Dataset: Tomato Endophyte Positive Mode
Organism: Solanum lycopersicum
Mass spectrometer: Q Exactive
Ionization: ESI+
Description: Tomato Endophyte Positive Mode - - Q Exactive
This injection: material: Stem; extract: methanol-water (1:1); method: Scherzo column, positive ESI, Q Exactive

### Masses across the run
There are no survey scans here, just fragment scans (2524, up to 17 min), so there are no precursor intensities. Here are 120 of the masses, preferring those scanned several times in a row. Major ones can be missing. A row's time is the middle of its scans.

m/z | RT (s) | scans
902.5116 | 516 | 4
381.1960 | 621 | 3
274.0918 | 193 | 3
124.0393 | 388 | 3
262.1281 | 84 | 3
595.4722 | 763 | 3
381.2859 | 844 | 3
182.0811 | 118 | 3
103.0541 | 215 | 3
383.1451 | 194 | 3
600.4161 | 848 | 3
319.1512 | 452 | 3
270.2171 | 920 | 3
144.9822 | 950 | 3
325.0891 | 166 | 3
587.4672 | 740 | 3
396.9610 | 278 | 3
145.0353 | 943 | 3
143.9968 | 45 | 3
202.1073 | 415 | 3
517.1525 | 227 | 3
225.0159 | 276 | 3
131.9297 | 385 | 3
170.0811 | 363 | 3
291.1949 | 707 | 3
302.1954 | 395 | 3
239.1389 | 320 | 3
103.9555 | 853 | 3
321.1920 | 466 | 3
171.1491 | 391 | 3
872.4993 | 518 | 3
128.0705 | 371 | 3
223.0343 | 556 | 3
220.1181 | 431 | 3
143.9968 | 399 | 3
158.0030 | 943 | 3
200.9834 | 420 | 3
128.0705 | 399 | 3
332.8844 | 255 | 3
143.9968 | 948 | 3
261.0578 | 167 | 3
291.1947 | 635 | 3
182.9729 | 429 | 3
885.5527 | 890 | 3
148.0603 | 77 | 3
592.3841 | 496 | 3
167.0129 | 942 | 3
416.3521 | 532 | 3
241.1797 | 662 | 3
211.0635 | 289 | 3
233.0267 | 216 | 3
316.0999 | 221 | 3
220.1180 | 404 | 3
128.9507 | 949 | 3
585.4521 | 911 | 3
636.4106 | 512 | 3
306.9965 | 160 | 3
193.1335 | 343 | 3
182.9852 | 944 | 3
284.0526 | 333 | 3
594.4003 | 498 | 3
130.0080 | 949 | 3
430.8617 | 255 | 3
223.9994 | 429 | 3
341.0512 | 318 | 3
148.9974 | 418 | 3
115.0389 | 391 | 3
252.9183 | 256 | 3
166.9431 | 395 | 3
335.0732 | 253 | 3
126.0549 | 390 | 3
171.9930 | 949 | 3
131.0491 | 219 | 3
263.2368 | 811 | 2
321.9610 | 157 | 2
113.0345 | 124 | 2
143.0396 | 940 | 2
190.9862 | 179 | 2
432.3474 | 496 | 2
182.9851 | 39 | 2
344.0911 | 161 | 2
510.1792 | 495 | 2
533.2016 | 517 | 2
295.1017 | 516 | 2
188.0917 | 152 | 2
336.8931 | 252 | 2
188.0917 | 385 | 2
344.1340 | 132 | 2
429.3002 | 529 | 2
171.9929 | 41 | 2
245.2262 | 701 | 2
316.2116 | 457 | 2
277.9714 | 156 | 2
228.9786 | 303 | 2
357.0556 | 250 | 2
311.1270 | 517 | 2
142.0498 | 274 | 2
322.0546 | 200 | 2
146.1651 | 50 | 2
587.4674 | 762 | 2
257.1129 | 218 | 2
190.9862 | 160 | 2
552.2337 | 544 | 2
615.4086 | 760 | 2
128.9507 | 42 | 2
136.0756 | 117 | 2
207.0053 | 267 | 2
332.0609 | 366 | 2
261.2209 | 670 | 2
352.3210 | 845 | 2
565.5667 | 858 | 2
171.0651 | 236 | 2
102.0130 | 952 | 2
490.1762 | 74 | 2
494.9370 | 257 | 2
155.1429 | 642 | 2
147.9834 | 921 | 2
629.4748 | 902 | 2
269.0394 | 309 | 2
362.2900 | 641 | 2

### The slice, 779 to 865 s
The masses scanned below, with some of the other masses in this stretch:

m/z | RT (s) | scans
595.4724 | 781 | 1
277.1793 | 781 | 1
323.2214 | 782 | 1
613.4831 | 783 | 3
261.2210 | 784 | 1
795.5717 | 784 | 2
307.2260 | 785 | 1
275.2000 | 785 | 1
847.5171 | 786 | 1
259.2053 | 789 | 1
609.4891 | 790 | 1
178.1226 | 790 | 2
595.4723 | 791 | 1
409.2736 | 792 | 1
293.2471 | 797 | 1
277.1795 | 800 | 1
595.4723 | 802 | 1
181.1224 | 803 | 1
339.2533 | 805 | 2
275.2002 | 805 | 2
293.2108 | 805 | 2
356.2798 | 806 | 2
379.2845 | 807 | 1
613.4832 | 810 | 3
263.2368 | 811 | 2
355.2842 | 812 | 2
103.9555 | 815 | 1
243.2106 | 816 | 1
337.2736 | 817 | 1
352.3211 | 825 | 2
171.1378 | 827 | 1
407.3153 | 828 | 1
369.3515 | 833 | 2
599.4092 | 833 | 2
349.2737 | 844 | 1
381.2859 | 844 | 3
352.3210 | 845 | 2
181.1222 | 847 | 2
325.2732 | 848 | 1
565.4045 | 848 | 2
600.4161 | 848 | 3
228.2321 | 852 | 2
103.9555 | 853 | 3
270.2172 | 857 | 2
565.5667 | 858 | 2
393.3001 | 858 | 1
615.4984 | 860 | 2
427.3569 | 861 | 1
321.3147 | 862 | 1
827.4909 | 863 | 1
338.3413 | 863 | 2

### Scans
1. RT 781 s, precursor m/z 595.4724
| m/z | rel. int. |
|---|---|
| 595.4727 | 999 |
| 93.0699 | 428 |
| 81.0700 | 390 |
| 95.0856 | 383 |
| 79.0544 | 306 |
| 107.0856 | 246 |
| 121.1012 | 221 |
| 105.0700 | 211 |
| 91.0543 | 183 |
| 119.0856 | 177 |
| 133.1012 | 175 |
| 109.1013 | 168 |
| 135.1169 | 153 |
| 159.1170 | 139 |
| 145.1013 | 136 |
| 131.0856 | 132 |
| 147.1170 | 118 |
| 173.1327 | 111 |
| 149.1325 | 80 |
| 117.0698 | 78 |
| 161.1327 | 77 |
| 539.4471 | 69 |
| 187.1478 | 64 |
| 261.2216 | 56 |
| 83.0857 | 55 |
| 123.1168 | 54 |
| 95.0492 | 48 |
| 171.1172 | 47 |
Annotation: Assigned product ions: 93.0699 C7H9+, 81.0700 C6H9+. Composition C39H63O4+; not identified further. Confidence 1.00. Class: Glycerolipids.

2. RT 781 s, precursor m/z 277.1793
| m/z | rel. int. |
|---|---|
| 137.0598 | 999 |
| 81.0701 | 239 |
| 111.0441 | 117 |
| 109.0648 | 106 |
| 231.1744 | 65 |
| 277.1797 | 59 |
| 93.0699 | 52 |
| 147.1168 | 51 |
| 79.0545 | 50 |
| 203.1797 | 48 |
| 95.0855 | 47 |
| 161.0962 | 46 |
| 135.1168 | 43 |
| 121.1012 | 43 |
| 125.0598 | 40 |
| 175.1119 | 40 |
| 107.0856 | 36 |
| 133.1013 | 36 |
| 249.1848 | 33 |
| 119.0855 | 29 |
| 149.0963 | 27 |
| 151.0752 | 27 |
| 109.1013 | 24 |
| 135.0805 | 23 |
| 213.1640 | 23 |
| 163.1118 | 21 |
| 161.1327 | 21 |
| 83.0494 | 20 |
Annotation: Composition C17H25O3+; not identified further. Confidence 1.00.

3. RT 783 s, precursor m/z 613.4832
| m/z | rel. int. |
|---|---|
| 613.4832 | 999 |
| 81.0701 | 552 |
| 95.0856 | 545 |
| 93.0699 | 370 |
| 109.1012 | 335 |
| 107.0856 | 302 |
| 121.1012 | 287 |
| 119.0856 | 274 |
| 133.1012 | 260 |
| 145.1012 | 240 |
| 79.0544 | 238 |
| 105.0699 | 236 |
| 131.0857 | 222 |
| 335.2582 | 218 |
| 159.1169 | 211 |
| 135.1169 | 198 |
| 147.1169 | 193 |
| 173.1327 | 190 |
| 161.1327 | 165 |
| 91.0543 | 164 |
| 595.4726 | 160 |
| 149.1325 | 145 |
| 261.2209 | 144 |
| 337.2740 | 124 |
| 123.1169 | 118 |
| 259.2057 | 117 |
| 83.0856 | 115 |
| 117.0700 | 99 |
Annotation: Peaks explained: 95.0856 C7H11+, 81.0701 C6H9+. Composition C39H65O5+; not identified further. Confidence 1.00. Class: Glycerolipids.

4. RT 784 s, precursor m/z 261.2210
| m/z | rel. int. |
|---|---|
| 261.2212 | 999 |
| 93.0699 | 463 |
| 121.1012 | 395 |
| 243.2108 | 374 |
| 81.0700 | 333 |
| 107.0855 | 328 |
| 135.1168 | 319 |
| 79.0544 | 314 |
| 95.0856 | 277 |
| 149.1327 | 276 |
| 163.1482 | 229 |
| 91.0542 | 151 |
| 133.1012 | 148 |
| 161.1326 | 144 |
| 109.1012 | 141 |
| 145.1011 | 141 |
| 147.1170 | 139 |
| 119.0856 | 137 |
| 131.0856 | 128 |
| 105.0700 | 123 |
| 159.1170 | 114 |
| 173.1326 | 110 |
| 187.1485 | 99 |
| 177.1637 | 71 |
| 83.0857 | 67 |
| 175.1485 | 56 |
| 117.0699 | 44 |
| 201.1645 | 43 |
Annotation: Fragment formulas: 243.2108 C18H27+, 121.1012 C9H13+, 93.0699 C7H9+. Composition C18H29O+; not identified further. Confidence 1.00. Class: Fatty Acyls. Possibly formed in the source.

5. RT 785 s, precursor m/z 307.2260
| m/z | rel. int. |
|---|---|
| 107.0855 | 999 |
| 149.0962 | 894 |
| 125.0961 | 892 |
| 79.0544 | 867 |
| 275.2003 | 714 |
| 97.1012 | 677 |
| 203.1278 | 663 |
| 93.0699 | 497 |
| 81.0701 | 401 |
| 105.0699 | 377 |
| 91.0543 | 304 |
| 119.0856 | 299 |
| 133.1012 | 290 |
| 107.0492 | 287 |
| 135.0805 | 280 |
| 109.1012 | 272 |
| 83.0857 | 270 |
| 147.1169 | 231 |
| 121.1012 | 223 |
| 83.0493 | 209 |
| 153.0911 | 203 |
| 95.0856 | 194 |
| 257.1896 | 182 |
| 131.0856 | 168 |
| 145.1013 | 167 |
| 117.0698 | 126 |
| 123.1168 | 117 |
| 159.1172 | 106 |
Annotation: Assigned product ions: 275.2003 C18H27O2+, 149.0962 C10H13O+, 125.0961 C8H13O+, 107.0855 C8H11+, 97.1012 C7H13+, 79.0544 C6H7+. Composition C19H31O3+; not identified further. Confidence 1.00.

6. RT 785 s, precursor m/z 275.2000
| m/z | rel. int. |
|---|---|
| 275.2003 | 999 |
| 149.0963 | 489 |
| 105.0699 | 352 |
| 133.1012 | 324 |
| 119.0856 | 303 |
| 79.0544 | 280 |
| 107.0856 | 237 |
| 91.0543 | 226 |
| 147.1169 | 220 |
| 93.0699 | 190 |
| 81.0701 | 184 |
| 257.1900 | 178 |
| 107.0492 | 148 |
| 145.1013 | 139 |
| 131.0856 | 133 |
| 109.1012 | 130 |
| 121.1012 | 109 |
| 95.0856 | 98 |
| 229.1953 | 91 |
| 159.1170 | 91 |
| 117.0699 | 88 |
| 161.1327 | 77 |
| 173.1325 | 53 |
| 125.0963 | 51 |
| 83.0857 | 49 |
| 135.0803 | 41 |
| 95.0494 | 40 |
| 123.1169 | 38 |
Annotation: Assigned product ions: 149.0963 C10H13O+, 133.1012 C10H13+, 119.0856 C9H11+, 107.0856 C8H11+, 105.0699 C8H9+, 79.0544 C6H7+. Composition C18H27O2+; not identified further. Confidence 1.00. Class: Fatty Acyls.

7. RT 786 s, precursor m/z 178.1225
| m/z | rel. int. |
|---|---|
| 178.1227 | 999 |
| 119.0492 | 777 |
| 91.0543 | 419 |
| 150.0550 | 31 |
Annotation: Composition C11H16NO+; not identified further. Confidence 1.00.
Possible structures for C11H16NO [M]+ (probability):
  [(E)-2-(4-hydroxyphenyl)ethenyl]-trimethylazanium, C[N+](C)(C)C=Cc1ccc(O)cc1: 0.12
  trimethyl(phenacyl)azanium, C[N+](C)(C)CC(=O)c1ccccc1: 0.10
  trimethyl-(4-methylbenzoyl)azanium, Cc1ccc(C(=O)[N+](C)(C)C)cc1: 0.06
  (2-formylphenyl)methyl-trimethylazanium, C[N+](C)(C)Cc1ccccc1C=O: 0.05
  something else: 0.67

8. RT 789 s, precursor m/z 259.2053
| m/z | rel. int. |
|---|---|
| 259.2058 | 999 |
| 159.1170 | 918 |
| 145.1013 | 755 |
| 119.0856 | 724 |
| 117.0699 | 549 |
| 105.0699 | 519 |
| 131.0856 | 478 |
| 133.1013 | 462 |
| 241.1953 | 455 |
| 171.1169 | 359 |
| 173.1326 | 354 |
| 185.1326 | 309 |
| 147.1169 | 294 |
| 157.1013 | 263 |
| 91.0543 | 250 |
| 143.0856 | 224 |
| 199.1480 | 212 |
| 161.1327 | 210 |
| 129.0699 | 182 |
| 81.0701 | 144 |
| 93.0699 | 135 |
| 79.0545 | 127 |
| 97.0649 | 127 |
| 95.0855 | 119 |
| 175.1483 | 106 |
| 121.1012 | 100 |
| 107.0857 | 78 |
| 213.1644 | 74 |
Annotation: Assigned product ions: 159.1170 C12H15+, 145.1013 C11H13+, 119.0856 C9H11+. Composition C18H27O+; not identified further. Confidence 1.00. Class: Fatty Acyls.

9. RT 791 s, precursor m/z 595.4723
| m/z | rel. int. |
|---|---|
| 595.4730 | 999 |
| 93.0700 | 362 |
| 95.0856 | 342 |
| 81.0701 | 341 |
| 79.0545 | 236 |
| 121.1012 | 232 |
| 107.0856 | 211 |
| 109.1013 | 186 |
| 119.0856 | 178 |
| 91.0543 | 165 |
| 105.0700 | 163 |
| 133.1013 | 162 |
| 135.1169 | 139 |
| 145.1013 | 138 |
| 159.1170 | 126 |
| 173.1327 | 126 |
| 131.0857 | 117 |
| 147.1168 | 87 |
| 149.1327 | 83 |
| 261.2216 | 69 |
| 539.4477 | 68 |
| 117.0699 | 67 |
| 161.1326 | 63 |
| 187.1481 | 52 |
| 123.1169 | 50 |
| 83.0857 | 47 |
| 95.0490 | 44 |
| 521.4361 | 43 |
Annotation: Fragments: 121.1012 C9H13+, 107.0856 C8H11+, 95.0856 C7H11+, 93.0700 C7H9+, 81.0701 C6H9+, 79.0545 C6H7+. Composition C39H63O4+; not identified further. Confidence 1.00. Class: Glycerolipids.

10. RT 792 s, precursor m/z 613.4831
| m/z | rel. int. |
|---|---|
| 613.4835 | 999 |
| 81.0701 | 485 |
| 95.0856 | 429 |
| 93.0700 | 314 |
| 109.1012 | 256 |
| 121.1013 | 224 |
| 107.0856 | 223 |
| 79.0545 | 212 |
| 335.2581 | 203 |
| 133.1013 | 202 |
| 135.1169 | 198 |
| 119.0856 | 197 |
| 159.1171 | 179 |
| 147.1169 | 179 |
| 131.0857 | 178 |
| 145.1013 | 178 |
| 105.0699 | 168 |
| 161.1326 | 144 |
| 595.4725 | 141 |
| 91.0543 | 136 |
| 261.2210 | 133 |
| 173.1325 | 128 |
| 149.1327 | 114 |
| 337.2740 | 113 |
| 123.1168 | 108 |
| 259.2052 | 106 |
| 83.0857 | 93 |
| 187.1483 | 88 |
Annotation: Fragments: 95.0856 C7H11+, 81.0701 C6H9+. Composition C39H65O5+; not identified further. Confidence 1.00. Class: Glycerolipids.

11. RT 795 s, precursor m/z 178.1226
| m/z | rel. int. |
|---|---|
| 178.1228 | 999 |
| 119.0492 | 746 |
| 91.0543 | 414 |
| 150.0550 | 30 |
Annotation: Fragment formulas: 119.0492 C8H7O+, 91.0543 C7H7+. Composition C11H16NO+; not identified further. Confidence 1.00.
Possible structures for C11H16NO [M]+ (probability):
  [(E)-2-(4-hydroxyphenyl)ethenyl]-trimethylazanium, C[N+](C)(C)C=Cc1ccc(O)cc1: 0.12
  trimethyl(phenacyl)azanium, C[N+](C)(C)CC(=O)c1ccccc1: 0.10
  trimethyl-(4-methylbenzoyl)azanium, Cc1ccc(C(=O)[N+](C)(C)C)cc1: 0.06
  (2-formylphenyl)methyl-trimethylazanium, C[N+](C)(C)Cc1ccccc1C=O: 0.05
  something else: 0.67

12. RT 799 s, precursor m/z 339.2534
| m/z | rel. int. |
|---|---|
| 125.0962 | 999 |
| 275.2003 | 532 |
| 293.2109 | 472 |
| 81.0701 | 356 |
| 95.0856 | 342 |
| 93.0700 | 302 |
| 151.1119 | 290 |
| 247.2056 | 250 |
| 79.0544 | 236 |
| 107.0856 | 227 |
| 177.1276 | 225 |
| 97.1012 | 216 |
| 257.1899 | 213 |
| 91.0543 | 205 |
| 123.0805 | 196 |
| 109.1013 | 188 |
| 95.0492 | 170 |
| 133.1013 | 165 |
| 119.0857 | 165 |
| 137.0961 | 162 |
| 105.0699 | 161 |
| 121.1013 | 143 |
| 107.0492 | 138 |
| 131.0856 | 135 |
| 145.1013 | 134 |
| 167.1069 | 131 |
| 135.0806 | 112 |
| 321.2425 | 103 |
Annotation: Assigned ions: 275.2003 C18H27O2+, 125.0962 C8H13O+. Likely formula C20H34O4 ([M+H]+, ion C20H35O4+). Confidence 0.87.

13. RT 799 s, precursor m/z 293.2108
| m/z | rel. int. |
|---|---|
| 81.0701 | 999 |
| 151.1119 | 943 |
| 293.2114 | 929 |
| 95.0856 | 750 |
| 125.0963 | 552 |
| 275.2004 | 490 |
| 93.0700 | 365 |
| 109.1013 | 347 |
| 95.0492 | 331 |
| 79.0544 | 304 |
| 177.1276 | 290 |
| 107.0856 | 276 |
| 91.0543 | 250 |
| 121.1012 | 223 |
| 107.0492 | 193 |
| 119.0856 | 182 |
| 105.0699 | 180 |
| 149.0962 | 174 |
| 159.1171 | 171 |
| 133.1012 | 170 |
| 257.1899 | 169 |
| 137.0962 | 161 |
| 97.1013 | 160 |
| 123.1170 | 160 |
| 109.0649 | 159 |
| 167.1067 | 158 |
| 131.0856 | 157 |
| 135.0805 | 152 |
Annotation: Assigned ions: 275.2004 C18H27O2+, 151.1119 C10H15O+, 125.0963 C8H13O+, 95.0856 C7H11+, 93.0700 C7H9+, 81.0701 C6H9+. Composition C18H29O3+; not identified further. Confidence 1.00.

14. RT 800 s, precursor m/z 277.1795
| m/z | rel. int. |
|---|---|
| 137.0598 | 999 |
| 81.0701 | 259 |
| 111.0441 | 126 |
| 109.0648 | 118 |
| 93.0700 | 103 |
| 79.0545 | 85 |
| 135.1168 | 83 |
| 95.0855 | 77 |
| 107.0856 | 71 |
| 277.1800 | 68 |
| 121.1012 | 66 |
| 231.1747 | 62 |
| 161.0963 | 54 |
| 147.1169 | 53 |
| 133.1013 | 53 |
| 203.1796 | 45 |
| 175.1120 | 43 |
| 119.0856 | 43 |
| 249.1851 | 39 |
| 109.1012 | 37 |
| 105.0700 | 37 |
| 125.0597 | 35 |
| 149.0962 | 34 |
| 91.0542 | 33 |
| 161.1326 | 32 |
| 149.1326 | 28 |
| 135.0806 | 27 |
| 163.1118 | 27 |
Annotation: Fragment formulas: 137.0598 C8H9O2+, 111.0441 C6H7O2+, 109.0648 C7H9O+, 93.0700 C7H9+, 81.0701 C6H9+, 79.0545 C6H7+. Composition C17H25O3+; not identified further. Confidence 1.00.

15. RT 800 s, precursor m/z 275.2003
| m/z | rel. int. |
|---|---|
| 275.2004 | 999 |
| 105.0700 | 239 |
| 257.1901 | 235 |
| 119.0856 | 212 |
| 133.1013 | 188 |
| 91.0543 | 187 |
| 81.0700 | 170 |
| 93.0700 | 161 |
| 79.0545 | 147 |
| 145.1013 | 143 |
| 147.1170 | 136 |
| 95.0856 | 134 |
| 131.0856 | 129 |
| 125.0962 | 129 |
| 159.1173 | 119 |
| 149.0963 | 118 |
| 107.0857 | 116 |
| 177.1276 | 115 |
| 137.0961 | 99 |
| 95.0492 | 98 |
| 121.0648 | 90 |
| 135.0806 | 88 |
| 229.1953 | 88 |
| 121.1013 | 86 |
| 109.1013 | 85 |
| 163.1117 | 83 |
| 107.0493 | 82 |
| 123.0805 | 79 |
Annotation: Assigned product ions: 257.1901 C18H25O+, 119.0856 C9H11+, 105.0700 C8H9+. Composition C18H27O2+; not identified further. Confidence 1.00. Class: Fatty Acyls.

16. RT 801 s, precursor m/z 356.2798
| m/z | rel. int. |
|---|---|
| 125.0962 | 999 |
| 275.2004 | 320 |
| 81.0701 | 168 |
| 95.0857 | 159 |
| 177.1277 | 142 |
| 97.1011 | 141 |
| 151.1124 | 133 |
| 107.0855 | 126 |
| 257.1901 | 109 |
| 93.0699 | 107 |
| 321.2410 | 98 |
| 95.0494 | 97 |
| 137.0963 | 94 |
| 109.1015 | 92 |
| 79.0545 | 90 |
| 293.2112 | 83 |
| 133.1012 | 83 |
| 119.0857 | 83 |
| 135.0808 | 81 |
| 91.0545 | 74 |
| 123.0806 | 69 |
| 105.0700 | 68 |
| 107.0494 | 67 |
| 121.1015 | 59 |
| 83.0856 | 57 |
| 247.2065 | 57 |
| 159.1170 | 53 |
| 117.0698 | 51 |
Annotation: Appears at about the same time as scan 12, and together they fit one molecule, C20H34O4, as [M+H]+ there and [M+NH4]+ here. That would make the ion C20H38NO4+.

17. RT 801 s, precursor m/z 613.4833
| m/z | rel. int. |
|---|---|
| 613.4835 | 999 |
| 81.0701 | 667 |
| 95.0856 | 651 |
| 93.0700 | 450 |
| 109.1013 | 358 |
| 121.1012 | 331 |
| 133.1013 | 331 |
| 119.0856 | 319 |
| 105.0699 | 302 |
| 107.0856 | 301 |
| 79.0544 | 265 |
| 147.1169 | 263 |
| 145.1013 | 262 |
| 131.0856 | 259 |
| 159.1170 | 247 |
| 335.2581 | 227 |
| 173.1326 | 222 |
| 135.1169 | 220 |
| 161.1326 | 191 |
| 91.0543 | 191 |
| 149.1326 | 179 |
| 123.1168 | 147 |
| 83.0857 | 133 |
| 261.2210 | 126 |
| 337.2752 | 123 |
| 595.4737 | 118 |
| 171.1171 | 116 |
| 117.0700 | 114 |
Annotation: Likely formula C39H64O5 ([M+H]+, ion C39H65O5+). Confidence 0.95. Class: Glycerolipids.

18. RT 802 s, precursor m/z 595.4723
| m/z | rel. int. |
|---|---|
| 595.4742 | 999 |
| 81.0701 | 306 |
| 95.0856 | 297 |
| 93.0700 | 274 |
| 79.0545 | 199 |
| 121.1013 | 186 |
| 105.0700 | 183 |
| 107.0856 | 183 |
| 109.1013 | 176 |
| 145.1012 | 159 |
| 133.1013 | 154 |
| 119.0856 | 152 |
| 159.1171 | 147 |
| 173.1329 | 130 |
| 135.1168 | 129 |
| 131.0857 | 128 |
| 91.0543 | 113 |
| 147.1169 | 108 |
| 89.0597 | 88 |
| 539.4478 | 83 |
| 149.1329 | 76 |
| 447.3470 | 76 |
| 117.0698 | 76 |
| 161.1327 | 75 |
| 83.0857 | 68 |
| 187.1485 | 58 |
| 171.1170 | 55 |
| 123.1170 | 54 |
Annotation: Fragment formulas: 95.0856 C7H11+, 93.0700 C7H9+, 81.0701 C6H9+, 79.0545 C6H7+. Composition C39H63O4+; not identified further. Confidence 1.00. Class: Glycerolipids.

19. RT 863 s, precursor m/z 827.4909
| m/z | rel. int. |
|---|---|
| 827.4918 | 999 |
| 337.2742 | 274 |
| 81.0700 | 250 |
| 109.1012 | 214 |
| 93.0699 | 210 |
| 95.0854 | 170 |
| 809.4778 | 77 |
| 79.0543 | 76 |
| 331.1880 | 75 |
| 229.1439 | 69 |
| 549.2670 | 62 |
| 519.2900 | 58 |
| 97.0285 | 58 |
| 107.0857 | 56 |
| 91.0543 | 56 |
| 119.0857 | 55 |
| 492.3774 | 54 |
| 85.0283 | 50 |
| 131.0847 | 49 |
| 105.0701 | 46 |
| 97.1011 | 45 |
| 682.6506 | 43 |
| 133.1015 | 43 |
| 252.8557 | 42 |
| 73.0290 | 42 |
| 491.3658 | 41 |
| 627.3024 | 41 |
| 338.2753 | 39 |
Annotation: Small ions: 109.1012 C8H13+, 95.0854 C7H11+, 93.0699 C7H9+, 81.0700 C6H9+, 79.0543 C6H7+. No formula scored well. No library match.

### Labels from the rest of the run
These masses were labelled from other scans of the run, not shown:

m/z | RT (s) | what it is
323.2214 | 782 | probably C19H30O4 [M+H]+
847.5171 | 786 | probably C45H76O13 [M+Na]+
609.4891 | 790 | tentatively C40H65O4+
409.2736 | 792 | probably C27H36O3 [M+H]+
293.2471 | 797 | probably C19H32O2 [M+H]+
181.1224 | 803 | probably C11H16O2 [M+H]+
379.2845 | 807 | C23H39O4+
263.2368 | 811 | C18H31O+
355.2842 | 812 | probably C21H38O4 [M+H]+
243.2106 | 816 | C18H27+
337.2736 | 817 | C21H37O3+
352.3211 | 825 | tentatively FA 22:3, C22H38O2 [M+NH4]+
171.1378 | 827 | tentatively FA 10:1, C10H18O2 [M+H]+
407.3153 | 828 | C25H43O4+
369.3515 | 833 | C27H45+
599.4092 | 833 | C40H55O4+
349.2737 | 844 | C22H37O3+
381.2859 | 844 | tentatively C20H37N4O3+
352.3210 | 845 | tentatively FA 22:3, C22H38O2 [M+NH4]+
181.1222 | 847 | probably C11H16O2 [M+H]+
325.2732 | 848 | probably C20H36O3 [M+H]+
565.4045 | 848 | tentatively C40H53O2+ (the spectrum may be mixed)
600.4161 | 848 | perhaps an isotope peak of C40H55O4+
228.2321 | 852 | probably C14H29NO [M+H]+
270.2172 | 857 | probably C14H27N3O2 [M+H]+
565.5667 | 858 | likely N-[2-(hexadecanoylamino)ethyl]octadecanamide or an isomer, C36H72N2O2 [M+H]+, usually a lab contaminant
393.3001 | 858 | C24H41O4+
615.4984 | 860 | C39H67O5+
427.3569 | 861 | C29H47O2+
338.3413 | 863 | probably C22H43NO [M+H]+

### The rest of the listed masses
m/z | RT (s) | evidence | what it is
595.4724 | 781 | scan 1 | C39H63O4+
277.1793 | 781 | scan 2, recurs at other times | C17H25O3+ (perhaps background, or a peak's tail)
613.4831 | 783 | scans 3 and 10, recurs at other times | C39H65O5+ (perhaps background, or a peak's tail)
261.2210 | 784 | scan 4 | C18H29O+
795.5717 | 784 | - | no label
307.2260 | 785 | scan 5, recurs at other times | C19H31O3+ (perhaps background, or a peak's tail)
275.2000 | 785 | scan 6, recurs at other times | C18H27O2+ (perhaps background, or a peak's tail)
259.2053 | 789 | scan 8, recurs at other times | C18H27O+ (perhaps background, or a peak's tail)
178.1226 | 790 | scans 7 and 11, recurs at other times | C11H16NO+ (perhaps background, or a peak's tail)
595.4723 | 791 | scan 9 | C39H63O4+
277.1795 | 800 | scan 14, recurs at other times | C17H25O3+ (perhaps background, or a peak's tail)
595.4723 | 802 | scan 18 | C39H63O4+
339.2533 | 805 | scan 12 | probably C20H34O4 [M+H]+
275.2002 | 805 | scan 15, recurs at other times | C18H27O2+ (perhaps background, or a peak's tail)
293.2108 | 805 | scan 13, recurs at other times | C18H29O3+ (perhaps background, or a peak's tail)
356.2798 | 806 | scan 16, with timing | probably [M+NH4]+ of the molecule that gives 339.2533 (C20H34O4)
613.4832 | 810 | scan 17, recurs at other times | probably C39H64O5 [M+H]+ (perhaps background, or a peak's tail)
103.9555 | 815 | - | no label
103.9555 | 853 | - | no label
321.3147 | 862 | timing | probably [M+H-NH3]+ of the molecule that gives 338.3413 (C22H43NO)
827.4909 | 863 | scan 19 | no label

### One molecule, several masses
- At 805 s, 2 masses probably come from one molecule, C20H34O4: 339.2533 [M+H]+ and 356.2798 [M+NH4]+.
- At 863 s, 2 masses probably come from one molecule, C22H43NO: 338.3413 [M+H]+ and 321.3147 [M+H-NH3]+.